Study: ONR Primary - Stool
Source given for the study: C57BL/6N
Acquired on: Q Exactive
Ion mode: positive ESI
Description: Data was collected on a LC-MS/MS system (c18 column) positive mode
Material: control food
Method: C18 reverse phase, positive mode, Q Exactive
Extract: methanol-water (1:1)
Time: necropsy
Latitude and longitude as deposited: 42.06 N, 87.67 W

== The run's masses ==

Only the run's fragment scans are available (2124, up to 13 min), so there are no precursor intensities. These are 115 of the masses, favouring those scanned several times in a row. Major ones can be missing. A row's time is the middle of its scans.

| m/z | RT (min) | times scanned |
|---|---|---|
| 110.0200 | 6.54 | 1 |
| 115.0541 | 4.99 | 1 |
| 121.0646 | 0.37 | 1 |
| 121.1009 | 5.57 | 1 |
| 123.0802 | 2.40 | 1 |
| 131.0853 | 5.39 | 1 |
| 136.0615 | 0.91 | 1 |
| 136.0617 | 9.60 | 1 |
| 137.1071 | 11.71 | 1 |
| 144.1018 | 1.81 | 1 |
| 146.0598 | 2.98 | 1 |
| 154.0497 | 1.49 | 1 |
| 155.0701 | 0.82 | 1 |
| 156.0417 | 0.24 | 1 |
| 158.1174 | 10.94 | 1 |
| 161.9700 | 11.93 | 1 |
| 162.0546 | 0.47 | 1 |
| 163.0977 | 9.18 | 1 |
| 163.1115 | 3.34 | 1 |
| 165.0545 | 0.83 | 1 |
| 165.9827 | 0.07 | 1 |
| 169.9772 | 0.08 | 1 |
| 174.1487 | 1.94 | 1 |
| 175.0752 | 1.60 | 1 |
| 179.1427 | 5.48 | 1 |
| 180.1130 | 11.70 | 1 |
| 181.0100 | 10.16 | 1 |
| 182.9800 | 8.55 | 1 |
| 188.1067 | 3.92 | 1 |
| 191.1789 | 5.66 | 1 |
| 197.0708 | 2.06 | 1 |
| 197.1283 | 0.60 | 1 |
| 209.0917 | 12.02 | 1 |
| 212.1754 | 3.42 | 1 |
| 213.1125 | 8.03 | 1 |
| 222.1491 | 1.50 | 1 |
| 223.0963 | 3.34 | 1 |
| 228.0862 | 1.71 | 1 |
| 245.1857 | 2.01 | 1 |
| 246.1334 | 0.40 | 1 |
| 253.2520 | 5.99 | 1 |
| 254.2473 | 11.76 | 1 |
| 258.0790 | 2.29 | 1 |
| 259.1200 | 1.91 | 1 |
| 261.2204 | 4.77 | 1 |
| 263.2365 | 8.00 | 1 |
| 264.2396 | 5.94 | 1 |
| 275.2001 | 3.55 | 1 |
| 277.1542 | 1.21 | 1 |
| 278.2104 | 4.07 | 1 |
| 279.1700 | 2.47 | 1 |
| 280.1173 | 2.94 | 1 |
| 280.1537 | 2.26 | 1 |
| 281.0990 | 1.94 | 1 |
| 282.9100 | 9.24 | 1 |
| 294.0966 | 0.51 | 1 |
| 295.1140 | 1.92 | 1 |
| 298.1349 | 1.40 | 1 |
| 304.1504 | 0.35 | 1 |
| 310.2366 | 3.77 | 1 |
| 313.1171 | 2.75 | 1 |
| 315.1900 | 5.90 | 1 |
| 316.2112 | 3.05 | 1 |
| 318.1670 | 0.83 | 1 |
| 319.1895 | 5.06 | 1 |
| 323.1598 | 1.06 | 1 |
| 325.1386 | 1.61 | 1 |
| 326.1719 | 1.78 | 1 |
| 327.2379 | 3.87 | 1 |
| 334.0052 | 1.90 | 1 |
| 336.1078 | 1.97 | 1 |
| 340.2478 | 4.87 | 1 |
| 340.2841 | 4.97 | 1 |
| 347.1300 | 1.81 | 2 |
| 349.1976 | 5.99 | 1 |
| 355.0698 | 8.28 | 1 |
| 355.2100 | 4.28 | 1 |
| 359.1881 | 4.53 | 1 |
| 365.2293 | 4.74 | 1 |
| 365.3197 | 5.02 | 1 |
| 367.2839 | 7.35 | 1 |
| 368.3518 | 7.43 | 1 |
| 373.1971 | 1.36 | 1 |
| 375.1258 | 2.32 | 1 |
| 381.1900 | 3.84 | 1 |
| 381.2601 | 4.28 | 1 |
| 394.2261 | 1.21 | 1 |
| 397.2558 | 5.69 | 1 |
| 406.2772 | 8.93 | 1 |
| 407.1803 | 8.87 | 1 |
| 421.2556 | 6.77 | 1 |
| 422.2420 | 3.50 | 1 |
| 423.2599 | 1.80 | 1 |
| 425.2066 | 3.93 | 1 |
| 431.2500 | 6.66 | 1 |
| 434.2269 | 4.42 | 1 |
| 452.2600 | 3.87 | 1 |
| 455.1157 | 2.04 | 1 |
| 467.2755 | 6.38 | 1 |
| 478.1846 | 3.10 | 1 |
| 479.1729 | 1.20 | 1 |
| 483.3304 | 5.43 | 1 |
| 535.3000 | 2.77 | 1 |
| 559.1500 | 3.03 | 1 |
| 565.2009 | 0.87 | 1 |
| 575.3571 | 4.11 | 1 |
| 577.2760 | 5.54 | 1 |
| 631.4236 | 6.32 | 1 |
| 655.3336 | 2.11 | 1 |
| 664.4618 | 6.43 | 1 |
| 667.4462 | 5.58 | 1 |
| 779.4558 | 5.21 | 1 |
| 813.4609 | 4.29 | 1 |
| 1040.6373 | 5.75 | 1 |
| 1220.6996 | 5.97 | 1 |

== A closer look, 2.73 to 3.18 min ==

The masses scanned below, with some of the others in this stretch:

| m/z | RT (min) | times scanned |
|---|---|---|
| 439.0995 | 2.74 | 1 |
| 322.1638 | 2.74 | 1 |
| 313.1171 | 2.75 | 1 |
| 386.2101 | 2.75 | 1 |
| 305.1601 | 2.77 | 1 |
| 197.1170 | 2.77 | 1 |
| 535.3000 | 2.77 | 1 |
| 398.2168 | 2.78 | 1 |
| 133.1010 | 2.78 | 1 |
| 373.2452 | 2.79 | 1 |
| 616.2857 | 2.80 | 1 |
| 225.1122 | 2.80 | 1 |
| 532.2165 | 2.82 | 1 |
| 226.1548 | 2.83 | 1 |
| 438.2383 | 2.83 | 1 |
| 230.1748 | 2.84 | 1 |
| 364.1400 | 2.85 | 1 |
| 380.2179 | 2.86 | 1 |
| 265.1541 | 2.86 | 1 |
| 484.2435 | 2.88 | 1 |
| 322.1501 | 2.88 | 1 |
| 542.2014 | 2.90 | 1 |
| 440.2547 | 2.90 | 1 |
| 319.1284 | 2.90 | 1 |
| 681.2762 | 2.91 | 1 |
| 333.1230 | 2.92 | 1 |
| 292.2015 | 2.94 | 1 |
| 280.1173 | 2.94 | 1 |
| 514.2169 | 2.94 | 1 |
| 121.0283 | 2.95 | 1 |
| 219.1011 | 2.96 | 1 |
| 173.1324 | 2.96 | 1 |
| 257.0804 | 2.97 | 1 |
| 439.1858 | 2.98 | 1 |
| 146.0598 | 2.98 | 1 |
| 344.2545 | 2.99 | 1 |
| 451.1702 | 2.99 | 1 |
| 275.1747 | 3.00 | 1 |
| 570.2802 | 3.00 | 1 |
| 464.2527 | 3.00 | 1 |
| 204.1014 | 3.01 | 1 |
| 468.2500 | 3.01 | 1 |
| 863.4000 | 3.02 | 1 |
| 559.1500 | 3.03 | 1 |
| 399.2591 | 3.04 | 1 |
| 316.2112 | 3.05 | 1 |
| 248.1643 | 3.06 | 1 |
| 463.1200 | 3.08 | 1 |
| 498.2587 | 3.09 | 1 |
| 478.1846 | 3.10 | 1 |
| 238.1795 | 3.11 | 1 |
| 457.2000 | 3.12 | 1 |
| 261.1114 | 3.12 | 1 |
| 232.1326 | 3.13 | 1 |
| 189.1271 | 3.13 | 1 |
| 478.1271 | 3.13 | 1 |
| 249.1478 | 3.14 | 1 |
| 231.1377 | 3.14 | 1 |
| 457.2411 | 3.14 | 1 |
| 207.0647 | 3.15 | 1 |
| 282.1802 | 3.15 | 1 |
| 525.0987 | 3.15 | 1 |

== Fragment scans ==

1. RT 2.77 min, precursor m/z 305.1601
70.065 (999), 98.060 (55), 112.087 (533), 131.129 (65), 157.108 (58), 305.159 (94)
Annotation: Ion formula probably C15H21N4O3+.
Fragment ions: 305.159 = C15H21N4O3+ (precursor) | 157.108 = C6H13N4O+ (C9H8O2 lost) | 131.129 = C5H15N4+ (C10H6O3 lost) | 112.087 = C5H10N3+ (C10H11NO3 lost) | 98.060 = C5H8NO+ | 70.065 = C4H8N+
Possible structures for C15H20N4O3 [M+H]+ (probability): COc1cc(C=CC(=O)NC2CCCN2C(=N)N)ccc1O (in silico), p=13% | not listed, p=87%

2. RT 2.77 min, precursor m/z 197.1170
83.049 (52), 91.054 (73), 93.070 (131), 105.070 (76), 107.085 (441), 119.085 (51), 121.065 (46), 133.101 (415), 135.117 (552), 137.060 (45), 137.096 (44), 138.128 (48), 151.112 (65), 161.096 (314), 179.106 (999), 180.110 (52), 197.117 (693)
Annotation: Loliolide, C11H16O3, [M+H]+, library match (level 2). SMILES CC1(C)CC(O)CC2(C)OC(=O)C=C12 Stereochemistry is not determined.
Fragment ions: 197.117 = C11H17O3+ (precursor) | 179.106 = C11H15O2+ (H2O lost) | 161.096 = C11H13O+ (2 H2O lost) | 151.112 = C10H15O+ (CH2O2 lost) | 137.096 = C9H13O+ (C2H4O2 lost) | 137.060 = C8H9O2+ (C3H8O lost) | 135.117 = C10H15+ (CH2O3 lost) | 133.101 = C10H13+ (CH2O2 + H2O lost) | 121.065 = C8H9O+ (C3H8O2 lost) | 119.085 = C9H11+ (C2H6O3 lost) | 107.085 = C8H11+ (C3H6O3 lost) | 105.070 = C8H9+ (C3H8O3 lost) | 93.070 = C7H9+ (C4H8O3 lost) | 91.054 = C7H7+ (C4H10O3 lost) | 83.049 = C5H7O+ (C6H10O2 lost)

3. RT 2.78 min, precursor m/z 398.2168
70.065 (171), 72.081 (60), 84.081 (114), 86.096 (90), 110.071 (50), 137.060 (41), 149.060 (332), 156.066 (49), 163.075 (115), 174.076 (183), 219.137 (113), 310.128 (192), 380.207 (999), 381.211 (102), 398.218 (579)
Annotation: C20H32NO7+; most likely C20H31NO7 as [M+H]+. No structure assigned.
Fragment ions: 398.218 = C20H32NO7+ (precursor) | 380.207 = C20H30NO6+ (H2O lost) | 310.128 = C15H20NO6+ (C5H12O lost) | 219.137 = C14H19O2+ (C6H13NO5 lost) | 174.076 = C7H12NO4+ | 163.075 = C10H11O2+ | 156.066 = C7H10NO3+ | 149.060 = C9H9O2+ | 137.060 = C8H9O2+ | 86.096 = C5H12N+ | 84.081 = C5H10N+ | 72.081 = C4H10N+ | 70.065 = C4H8N+

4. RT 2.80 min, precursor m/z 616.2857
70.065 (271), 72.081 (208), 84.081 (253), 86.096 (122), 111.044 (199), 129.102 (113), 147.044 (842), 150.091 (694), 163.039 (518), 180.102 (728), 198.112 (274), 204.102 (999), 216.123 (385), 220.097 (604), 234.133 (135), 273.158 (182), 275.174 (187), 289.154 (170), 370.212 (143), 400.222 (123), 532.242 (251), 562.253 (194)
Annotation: C31H42N3O10+; most likely C31H41N3O10 as [M+H]+. No structure assigned.
Fragment ions: 562.253 = C31H36N3O7+ (3 H2O lost) | 532.242 = C30H34N3O6+ | 400.222 = C22H30N3O4+ | 370.212 = C21H28N3O3+ | 289.154 = C16H21N2O3+ | 275.174 = C16H23N2O2+ | 234.133 = C10H20NO5+ | 220.097 = C12H14NO3+ | 216.123 = C10H18NO4+ | 204.102 = C12H14NO2+ | 198.112 = C10H16NO3+ | 180.102 = C10H14NO2+ | 163.039 = C9H7O3+ | 150.091 = C9H12NO+ | 147.044 = C9H7O2+ | 129.102 = C6H13N2O+ | 111.044 = C6H7O2+ | 86.096 = C5H12N+ | 84.081 = C5H10N+ | 72.081 = C4H10N+ | 70.065 = C4H8N+
Possible structures for C31H41N3O10 [M+H]+ (probability): O=C(C=Cc1ccc(O)cc1)NCCCN(CCCCNCC(=O)C(O)C(O)C(O)CO)C(=O)C=Cc1ccc(O)c(O)c1 (in silico), p=12% | not listed, p=88%

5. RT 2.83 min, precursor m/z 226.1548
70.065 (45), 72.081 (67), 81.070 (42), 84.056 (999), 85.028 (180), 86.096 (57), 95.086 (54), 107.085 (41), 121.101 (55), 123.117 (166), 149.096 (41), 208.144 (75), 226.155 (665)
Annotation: Ion formula probably C11H20N3O2+.
Fragment ions: 226.155 = C11H20N3O2+ (precursor) | 208.144 = C11H18N3O+ (H2O lost) | 149.096 = C10H13O+ (CH7N3O lost) | 123.117 = C9H15+ (C2H5N3O2 lost) | 121.101 = C9H13+ (C2H7N3O2 lost) | 107.085 = C8H11+ (C3H9N3O2 lost) | 95.086 = C7H11+ (C4H9N3O2 lost) | 86.096 = C5H12N+ (C6H8N2O2 lost) | 85.028 = C4H5O2+ (C7H15N3 lost) | 84.056 = C3H6N3+ (C8H14O2 lost) | 81.070 = C6H9+ (C5H11N3O2 lost) | 72.081 = C4H10N+ (C7H10N2O2 lost) | 70.065 = C4H8N+ (C7H12N2O2 lost)

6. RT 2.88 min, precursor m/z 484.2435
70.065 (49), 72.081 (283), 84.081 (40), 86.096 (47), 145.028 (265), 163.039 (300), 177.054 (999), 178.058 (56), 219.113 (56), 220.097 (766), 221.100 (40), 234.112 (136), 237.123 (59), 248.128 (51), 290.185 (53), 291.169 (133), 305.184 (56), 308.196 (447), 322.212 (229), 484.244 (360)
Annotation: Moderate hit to Caffeoyl,feruloyl-spermidine, COc1cc(C=CC(=O)NCCCCNCCCNC(=O)C=Cc2ccc(O)c(O)c2)ccc1O; C26H33N3O6 as [M+H]+. The formula is firmer than the structure.
Fragment ions: 484.244 = C26H34N3O6+ (precursor) | 322.212 = C17H28N3O3+ (C9H6O3 lost) | 308.196 = C16H26N3O3+ (C10H8O3 lost) | 291.169 = C16H23N2O3+ (C10H11NO3 lost) | 248.128 = C14H18NO3+ | 220.097 = C12H14NO3+ | 177.054 = C10H9O3+ | 163.039 = C9H7O3+

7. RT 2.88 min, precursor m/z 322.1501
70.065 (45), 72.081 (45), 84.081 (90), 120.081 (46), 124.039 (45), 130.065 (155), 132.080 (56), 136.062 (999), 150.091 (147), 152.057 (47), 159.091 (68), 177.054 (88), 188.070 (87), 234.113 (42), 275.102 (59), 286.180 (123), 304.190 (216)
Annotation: Ion formula probably C14H20N5O4+.
Fragment ions: 188.070 = C11H10NO2+ (C3H10N4O2 lost) | 177.054 = C10H9O3+ (C4H11N5O lost) | 159.091 = C10H11N2+ (C4H9N3O4 lost) | 152.057 = C5H6N5O+ (C9H14O3 lost) | 150.091 = C9H12NO+ (C5H8N4O3 lost) | 136.062 = C5H6N5+ (C9H14O4 lost) | 132.080 = C9H10N+ (C5H10N4O4 lost) | 130.065 = C9H8N+ (C5H12N4O4 lost) | 124.039 = C6H6NO2+ (C8H14N4O2 lost) | 120.081 = C8H10N+ | 84.081 = C5H10N+ | 72.081 = C4H10N+ | 70.065 = C4H8N+

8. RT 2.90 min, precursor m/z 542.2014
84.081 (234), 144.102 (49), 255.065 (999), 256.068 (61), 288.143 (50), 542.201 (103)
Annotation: The ion is C28H32NO10+.
Fragment ions: 542.201 = C28H32NO10+ (precursor) | 288.143 = C13H22NO6+ | 255.065 = C15H11O4+ | 144.102 = C7H14NO2+ | 84.081 = C5H10N+

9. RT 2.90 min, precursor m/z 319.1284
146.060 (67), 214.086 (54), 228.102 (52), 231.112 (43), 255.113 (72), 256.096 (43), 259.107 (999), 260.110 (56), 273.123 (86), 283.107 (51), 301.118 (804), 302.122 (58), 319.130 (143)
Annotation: The ion is C16H19N2O5+.
Fragment ions: 319.130 = C16H19N2O5+ (precursor) | 301.118 = C16H17N2O4+ (H2O lost) | 283.107 = C16H15N2O3+ (2 H2O lost) | 273.123 = C15H17N2O3+ (CH2O2 lost) | 259.107 = C14H15N2O3+ (C2H4O2 lost) | 256.096 = C15H14NO3+ (CH5NO2 lost) | 255.113 = C15H15N2O2+ (CH2O2 + H2O lost) | 231.112 = C13H15N2O2+ (C3H4O3 lost) | 228.102 = C14H14NO2+ (C2H5NO3 lost) | 214.086 = C13H12NO2+ (C3H7NO3 lost) | 146.060 = C9H8NO+ (C7H11NO4 lost)

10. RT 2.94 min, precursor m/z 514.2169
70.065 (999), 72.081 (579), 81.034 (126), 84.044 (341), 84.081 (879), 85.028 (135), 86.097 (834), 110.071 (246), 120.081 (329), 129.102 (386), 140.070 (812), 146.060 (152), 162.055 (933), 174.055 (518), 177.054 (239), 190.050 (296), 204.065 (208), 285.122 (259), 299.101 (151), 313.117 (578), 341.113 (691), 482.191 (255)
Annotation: Ranked ion formulas (unconfirmed): C26H32N3O8+ 0.21. Losses from the precursor: CH4O to 482.191. By mass alone: 140.070 C7H10NO2+, 129.102 C6H13N2O+, 120.081 C8H10N+, 110.071 C5H8N3+, 86.097 C5H12N+, 85.028 C4H5O2+, 84.081 C5H10N+, 84.044 C4H6NO+, 81.034 C5H5O+, 72.081 C4H10N+, 70.065 C4H8N+.

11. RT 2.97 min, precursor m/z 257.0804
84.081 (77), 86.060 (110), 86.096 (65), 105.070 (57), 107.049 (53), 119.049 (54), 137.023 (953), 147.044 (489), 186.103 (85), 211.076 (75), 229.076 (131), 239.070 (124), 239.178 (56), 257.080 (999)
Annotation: Likely isoliquiritigenin, O=C(C=Cc1ccc(O)cc1)c1ccc(O)cc1O or a close isomer (C15H12O4, [M+H]+).
Fragment ions: 257.080 = C15H13O4+ (precursor) | 239.070 = C15H11O3+ (H2O lost) | 211.076 = C14H11O2+ (CH2O2 lost) | 147.044 = C9H7O2+ (C6H6O2 lost) | 137.023 = C7H5O3+ (C8H8O lost) | 119.049 = C8H7O+ (C7H6O3 lost) | 107.049 = C7H7O+ (C8H6O3 lost) | 105.070 = C8H9+ (C7H4O4 lost)
Possible structures for C15H12O4 [M+H]+ (probability): isoliquiritigenin, O=C(C=Cc1ccc(O)cc1)c1ccc(O)cc1O, p=40% | Liquiritigenin, O=C1CC(c2ccc(O)cc2)Oc2cc(O)ccc21, p=12% | not listed, p=48%

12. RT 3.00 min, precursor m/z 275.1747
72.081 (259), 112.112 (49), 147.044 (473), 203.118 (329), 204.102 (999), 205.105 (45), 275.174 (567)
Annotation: Ion formula probably C16H23N2O2+.
Fragment ions: 275.174 = C16H23N2O2+ (precursor) | 204.102 = C12H14NO2+ (C4H9N lost) | 203.118 = C12H15N2O+ (C4H8O lost) | 147.044 = C9H7O2+ (C7H16N2 lost) | 112.112 = C7H14N+ (C9H9NO2 lost) | 72.081 = C4H10N+

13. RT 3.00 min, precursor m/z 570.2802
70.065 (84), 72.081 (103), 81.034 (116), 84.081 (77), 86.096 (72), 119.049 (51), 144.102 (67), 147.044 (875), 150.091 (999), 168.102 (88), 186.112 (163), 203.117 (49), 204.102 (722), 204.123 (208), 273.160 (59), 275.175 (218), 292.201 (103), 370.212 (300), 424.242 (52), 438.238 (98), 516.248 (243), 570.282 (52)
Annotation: C30H40N3O8+; most likely C30H39N3O8 as [M+H]+. No structure assigned.
Fragment ions: 570.282 = C30H40N3O8+ (precursor) | 516.248 = C30H34N3O5+ (3 H2O lost) | 438.238 = C25H32N3O4+ (C5H8O4 lost) | 370.212 = C21H28N3O3+ | 292.201 = C16H26N3O2+ | 275.175 = C16H23N2O2+ | 273.160 = C16H21N2O2+ | 204.123 = C9H18NO4+ | 204.102 = C12H14NO2+ | 203.117 = C12H15N2O+ | 186.112 = C9H16NO3+ | 168.102 = C9H14NO2+ | 150.091 = C9H12NO+ | 147.044 = C9H7O2+ | 144.102 = C7H14NO2+ | 119.049 = C8H7O+ | 86.096 = C5H12N+ | 84.081 = C5H10N+ | 81.034 = C5H5O+ | 72.081 = C4H10N+ | 70.065 = C4H8N+

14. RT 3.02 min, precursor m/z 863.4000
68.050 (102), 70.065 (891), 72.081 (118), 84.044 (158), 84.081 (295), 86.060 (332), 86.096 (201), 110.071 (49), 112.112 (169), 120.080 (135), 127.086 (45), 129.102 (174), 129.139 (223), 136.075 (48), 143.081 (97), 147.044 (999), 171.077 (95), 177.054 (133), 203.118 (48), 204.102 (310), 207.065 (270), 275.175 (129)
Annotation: By mass alone: 171.077 C7H11N2O3+, 143.081 C6H11N2O2+, 129.139 C7H17N2+, 129.102 C6H13N2O+, 120.080 C8H10N+, 112.112 C7H14N+, 86.096 C5H12N+, 86.060 C4H8NO+, 84.081 C5H10N+, 84.044 C4H6NO+, 72.081 C4H10N+, 70.065 C4H8N+, 68.050 C4H6N+.

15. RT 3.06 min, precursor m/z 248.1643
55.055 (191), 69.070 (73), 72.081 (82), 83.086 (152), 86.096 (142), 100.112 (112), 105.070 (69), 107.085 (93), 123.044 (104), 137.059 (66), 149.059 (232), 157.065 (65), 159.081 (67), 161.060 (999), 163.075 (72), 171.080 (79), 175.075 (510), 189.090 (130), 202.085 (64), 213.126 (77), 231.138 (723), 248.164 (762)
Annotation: C15H22NO2+; most likely C15H18O2 as [M+NH4]+. No structure assigned.
Fragment ions: 248.164 = C15H22NO2+ (precursor) | 231.138 = C15H19O2+ (NH3 lost) | 213.126 = C15H17O+ (H2O + NH3 lost) | 189.090 = C12H13O2+ (C3H9N lost) | 175.075 = C11H11O2+ (C4H11N lost) | 171.080 = C12H11O+ | 163.075 = C10H11O2+ (C5H11N lost) | 161.060 = C10H9O2+ (C5H13N lost) | 159.081 = C11H11O+ (C4H11NO lost) | 149.059 = C9H9O2+ (C6H13N lost) | 137.059 = C8H9O2+ (C7H13N lost) | 123.044 = C7H7O2+ (C8H15N lost) | 107.085 = C8H11+ (C7H11NO2 lost) | 105.070 = C8H9+ (C7H13NO2 lost) | 83.086 = C6H11+ (C9H11NO2 lost) | 69.070 = C5H9+ (C10H13NO2 lost) | 55.055 = C4H7+ (C11H15NO2 lost)

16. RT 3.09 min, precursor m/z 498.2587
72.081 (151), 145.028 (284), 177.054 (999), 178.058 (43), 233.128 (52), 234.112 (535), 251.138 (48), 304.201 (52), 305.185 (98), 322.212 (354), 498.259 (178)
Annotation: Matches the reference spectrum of Di-feruloyl-spermidine. Formula C27H35N3O6, ion [M+H]+, structure c1(C=CC(=O)NCCCNCCCCNC(=O)C=Cc2ccc(O)c(OC)c2)ccc(O)c(OC)c1. Isomers are not excluded.
Fragment ions: 498.259 = C27H36N3O6+ (precursor) | 322.212 = C17H28N3O3+ (C10H8O3 lost) | 305.185 = C17H25N2O3+ (C10H11NO3 lost) | 234.112 = C13H16NO3+ from *CCCNC(=O)C=Cc1ccc(O)c(OC)c1 | 177.054 = C10H9O3+ feruloyl acylium | 145.028 = C9H5O2+

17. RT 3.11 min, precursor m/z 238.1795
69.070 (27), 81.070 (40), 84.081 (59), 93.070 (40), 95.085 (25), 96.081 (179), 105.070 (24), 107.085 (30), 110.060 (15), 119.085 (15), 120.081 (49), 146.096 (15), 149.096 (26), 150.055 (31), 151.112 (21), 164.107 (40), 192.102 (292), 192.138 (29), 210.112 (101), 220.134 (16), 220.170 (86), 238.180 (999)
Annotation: The ion is C14H24NO2+.
Fragment ions: 238.180 = C14H24NO2+ (precursor) | 220.170 = C14H22NO+ (H2O lost) | 192.138 = C12H18NO+ (C2H6O lost) | 164.107 = C10H14NO+ (C4H10O lost) | 151.112 = C10H15O+ (C4H9NO lost) | 149.096 = C10H13O+ (C4H11NO lost) | 120.081 = C8H10N+ (C6H14O2 lost) | 119.085 = C9H11+ (C5H13NO2 lost) | 110.060 = C6H8NO+ (C8H16O lost) | 107.085 = C8H11+ (C6H13NO2 lost) | 105.070 = C8H9+ (C6H15NO2 lost) | 96.081 = C6H10N+ (C8H14O2 lost) | 95.085 = C7H11+ (C7H13NO2 lost) | 93.070 = C7H9+ (C7H15NO2 lost) | 84.081 = C5H10N+ (C9H14O2 lost) | 81.070 = C6H9+ (C8H15NO2 lost) | 69.070 = C5H9+ (C9H15NO2 lost)

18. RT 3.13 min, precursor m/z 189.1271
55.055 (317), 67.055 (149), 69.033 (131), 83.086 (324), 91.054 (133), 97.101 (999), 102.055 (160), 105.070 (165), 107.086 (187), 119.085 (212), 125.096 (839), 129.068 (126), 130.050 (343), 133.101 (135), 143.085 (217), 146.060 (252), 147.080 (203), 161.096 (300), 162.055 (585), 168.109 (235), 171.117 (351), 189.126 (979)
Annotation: The ion is C13H17O+.
Fragment ions: 189.126 = C13H17O+ (precursor) | 171.117 = C13H15+ (H2O lost) | 161.096 = C11H13O+ (C2H4 lost) | 147.080 = C10H11O+ (C3H6 lost) | 143.085 = C11H11+ (C2H6O lost) | 133.101 = C10H13+ (C3H4O lost) | 125.096 = C8H13O+ (C5H4 lost) | 119.085 = C9H11+ (C4H6O lost) | 107.086 = C8H11+ (C5H6O lost) | 105.070 = C8H9+ (C5H8O lost) | 97.101 = C7H13+ (C6H4O lost) | 91.054 = C7H7+ (C6H10O lost) | 83.086 = C6H11+ (C7H6O lost) | 69.033 = C4H5O+ (C9H12 lost) | 67.055 = C5H7+ (C8H10O lost) | 55.055 = C4H7+ (C9H10O lost)

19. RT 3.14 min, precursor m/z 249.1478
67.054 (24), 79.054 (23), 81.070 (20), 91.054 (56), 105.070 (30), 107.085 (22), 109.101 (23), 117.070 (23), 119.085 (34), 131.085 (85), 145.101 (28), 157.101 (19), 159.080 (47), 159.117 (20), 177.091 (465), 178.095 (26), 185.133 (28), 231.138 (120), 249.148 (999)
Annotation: C15H21O3+; most likely C15H20O3 as [M+H]+. No structure assigned.
Fragment ions: 249.148 = C15H21O3+ (precursor) | 231.138 = C15H19O2+ (H2O lost) | 185.133 = C14H17+ (CH2O2 + H2O lost) | 177.091 = C11H13O2+ (C4H8O lost) | 159.117 = C12H15+ (C3H6O3 lost) | 159.080 = C11H11O+ (C4H10O2 lost) | 157.101 = C12H13+ (C3H8O3 lost) | 145.101 = C11H13+ (C4H8O3 lost) | 131.085 = C10H11+ (C5H10O3 lost) | 119.085 = C9H11+ (C6H10O3 lost) | 117.070 = C9H9+ (C6H12O3 lost) | 109.101 = C8H13+ (C7H8O3 lost) | 107.085 = C8H11+ (C7H10O3 lost) | 105.070 = C8H9+ (C7H12O3 lost) | 91.054 = C7H7+ (C8H14O3 lost) | 81.070 = C6H9+ (C9H12O3 lost) | 79.054 = C6H7+ (C9H14O3 lost) | 67.054 = C5H7+ (C10H14O3 lost)

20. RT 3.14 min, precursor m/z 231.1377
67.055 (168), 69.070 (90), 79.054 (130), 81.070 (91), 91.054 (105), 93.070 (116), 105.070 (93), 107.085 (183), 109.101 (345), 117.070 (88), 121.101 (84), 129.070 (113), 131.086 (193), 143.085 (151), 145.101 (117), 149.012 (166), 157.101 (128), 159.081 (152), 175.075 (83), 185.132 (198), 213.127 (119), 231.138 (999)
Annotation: Elutes with scan 19, and the two masses fit one molecule, C15H20O3, as [M+H]+ there and [M+H-H2O]+ here. So this ion is probably C15H19O2+.
Fragment ions: 231.138 = C15H19O2+ (precursor) | 213.127 = C15H17O+ (H2O lost) | 185.132 = C14H17+ (CH2O2 lost) | 175.075 = C11H11O2+ (C4H8 lost) | 159.081 = C11H11O+ (C4H8O lost) | 157.101 = C12H13+ (C3H6O2 lost) | 145.101 = C11H13+ (C4H6O2 lost) | 143.085 = C11H11+ (C4H8O2 lost) | 131.086 = C10H11+ (C5H8O2 lost) | 129.070 = C10H9+ (C5H10O2 lost) | 121.101 = C9H13+ (C6H6O2 lost) | 117.070 = C9H9+ (C6H10O2 lost) | 109.101 = C8H13+ (C7H6O2 lost) | 107.085 = C8H11+ (C7H8O2 lost) | 105.070 = C8H9+ (C7H10O2 lost) | 93.070 = C7H9+ (C8H10O2 lost) | 91.054 = C7H7+ (C8H12O2 lost) | 81.070 = C6H9+ (C9H10O2 lost) | 79.054 = C6H7+ (C9H12O2 lost) | 69.070 = C5H9+ (C10H10O2 lost) | 67.055 = C5H7+ (C10H12O2 lost)

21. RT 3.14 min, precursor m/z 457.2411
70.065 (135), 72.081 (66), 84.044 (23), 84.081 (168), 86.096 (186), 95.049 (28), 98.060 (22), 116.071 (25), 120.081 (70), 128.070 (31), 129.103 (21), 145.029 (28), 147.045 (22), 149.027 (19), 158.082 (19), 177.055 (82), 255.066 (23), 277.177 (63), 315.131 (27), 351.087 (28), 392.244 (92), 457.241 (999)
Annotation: By mass alone: 158.082 C7H12NO3+, 129.103 C6H13N2O+, 128.070 C6H10NO2+, 120.081 C8H10N+, 116.071 C5H10NO2+, 98.060 C5H8NO+, 95.049 C6H7O+, 86.096 C5H12N+, 84.081 C5H10N+, 84.044 C4H6NO+, 72.081 C4H10N+, 70.065 C4H8N+.

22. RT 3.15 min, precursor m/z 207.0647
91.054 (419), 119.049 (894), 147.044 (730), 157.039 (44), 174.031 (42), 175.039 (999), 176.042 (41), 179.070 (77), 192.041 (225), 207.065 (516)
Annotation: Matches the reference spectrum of Sinapic acid. Formula C11H12O5, ion [M+H-H2O]+, structure COc1cc(C=CC(=O)O)cc(OC)c1O.
Fragment ions: 207.065 = C11H11O4+ (precursor) | 192.041 = C10H8O4+• | 179.070 = C10H11O3+ (CO lost) | 175.039 = C10H7O3+ (CH4O lost) | 147.044 = C9H7O2+ coumaroyl acylium | 119.049 = C8H7O+ (C3H4O3 lost) | 91.054 = C7H7+ benzyl/tropylium

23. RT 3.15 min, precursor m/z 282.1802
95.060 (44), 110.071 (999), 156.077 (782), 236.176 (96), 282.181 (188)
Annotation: [M+H]+ of C14H23N3O3; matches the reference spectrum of CCCCCCCC(=O)NC(Cc1c[nH]cn1)C(=O)O. Alternative with the same formula: His-C8:0 (CCCCCCCC(=O)NC(Cc1ncc[nH]1)C(=O)O).
Fragment ions: 282.181 = C14H24N3O3+ (precursor) | 236.176 = C13H22N3O+ (CH2O2 lost) | 156.077 = C6H10N3O2+ (C8H14O lost) | 110.071 = C5H8N3+ (C9H16O3 lost) | 95.060 = C5H7N2+ (C9H17NO3 lost)

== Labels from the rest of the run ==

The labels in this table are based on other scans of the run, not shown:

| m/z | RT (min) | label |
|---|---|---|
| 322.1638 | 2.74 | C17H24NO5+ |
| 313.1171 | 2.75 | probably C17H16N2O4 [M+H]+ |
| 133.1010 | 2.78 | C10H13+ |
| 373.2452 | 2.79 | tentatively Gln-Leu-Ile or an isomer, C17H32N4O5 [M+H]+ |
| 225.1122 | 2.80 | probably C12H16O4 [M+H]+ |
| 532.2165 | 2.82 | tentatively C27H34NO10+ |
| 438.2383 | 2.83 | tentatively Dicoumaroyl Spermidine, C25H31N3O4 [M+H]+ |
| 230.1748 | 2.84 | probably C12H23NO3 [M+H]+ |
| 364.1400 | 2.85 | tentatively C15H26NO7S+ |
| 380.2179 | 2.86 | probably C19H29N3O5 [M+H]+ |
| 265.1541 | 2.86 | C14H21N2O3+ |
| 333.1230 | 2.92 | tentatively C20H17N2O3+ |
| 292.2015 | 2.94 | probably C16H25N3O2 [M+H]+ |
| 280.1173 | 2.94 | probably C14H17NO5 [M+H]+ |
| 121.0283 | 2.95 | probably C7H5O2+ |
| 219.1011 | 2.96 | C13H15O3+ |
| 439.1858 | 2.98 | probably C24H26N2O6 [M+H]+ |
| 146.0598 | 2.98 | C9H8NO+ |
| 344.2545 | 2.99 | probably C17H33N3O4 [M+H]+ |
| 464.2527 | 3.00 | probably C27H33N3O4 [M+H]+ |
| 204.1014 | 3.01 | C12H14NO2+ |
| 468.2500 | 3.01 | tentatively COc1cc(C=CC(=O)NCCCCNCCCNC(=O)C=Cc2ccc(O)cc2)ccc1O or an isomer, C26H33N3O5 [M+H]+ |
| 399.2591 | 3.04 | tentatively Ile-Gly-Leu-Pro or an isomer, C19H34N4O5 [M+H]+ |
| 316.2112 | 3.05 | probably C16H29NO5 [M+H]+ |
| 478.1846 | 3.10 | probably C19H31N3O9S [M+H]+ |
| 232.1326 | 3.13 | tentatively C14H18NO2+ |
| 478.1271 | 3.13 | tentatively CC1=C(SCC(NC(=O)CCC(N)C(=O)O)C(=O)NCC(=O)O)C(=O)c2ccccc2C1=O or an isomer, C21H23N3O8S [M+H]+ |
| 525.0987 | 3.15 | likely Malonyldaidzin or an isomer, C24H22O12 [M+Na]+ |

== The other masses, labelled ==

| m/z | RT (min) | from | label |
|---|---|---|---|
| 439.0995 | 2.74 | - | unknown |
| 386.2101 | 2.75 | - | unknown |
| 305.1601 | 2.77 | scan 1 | tentatively C15H21N4O3+ |
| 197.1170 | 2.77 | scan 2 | putatively Loliolide, C11H16O3 [M+H]+ |
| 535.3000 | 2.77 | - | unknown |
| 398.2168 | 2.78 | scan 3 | probably C20H31NO7 [M+H]+ |
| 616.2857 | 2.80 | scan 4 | probably C31H41N3O10 [M+H]+ |
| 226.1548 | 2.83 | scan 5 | tentatively C11H20N3O2+ |
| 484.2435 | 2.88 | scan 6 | tentatively Caffeoyl,feruloyl-spermidine or an isomer, C26H33N3O6 [M+H]+ |
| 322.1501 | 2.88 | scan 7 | tentatively C14H20N5O4+ |
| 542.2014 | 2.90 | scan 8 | C28H32NO10+ |
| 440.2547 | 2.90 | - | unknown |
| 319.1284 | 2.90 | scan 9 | C16H19N2O5+ |
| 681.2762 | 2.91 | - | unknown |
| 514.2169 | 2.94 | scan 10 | unknown |
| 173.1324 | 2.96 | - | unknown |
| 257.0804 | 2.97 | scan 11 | likely isoliquiritigenin or an isomer, C15H12O4 [M+H]+ |
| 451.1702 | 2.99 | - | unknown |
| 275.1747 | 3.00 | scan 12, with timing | probably [M+H-NH3]+ of the molecule that gives 292.2015 (C16H25N3O2) |
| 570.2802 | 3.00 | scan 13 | probably C30H39N3O8 [M+H]+ |
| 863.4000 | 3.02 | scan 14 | unknown |
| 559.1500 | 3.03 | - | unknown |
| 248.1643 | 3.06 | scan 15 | probably C15H18O2 [M+NH4]+ |
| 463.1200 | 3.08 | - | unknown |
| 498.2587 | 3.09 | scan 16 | putatively Di-feruloyl-spermidine, C27H35N3O6 [M+H]+ |
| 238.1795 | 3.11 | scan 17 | C14H24NO2+ |
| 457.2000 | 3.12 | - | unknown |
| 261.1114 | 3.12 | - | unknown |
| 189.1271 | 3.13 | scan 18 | C13H17O+ |
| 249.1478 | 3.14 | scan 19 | probably C15H20O3 [M+H]+ |
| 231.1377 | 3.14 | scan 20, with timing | probably [M+H-H2O]+ of the molecule that gives 249.1478 (C15H20O3) |
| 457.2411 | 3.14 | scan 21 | unknown |
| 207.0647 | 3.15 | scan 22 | putatively Sinapic acid, C11H12O5 [M+H-H2O]+ |
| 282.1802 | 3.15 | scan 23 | putatively CCCCCCCC(=O)NC(Cc1c[nH]cn1)C(=O)O or an isomer, C14H23N3O3 [M+H]+ |

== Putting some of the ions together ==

- At 2.94 min, 2 masses probably come from one molecule, C16H25N3O2: 292.2015 [M+H]+ and 275.1747 [M+H-NH3]+.
- At 3.14 min, 2 masses probably come from one molecule, C15H20O3: 249.1478 [M+H]+ and 231.1377 [M+H-H2O]+.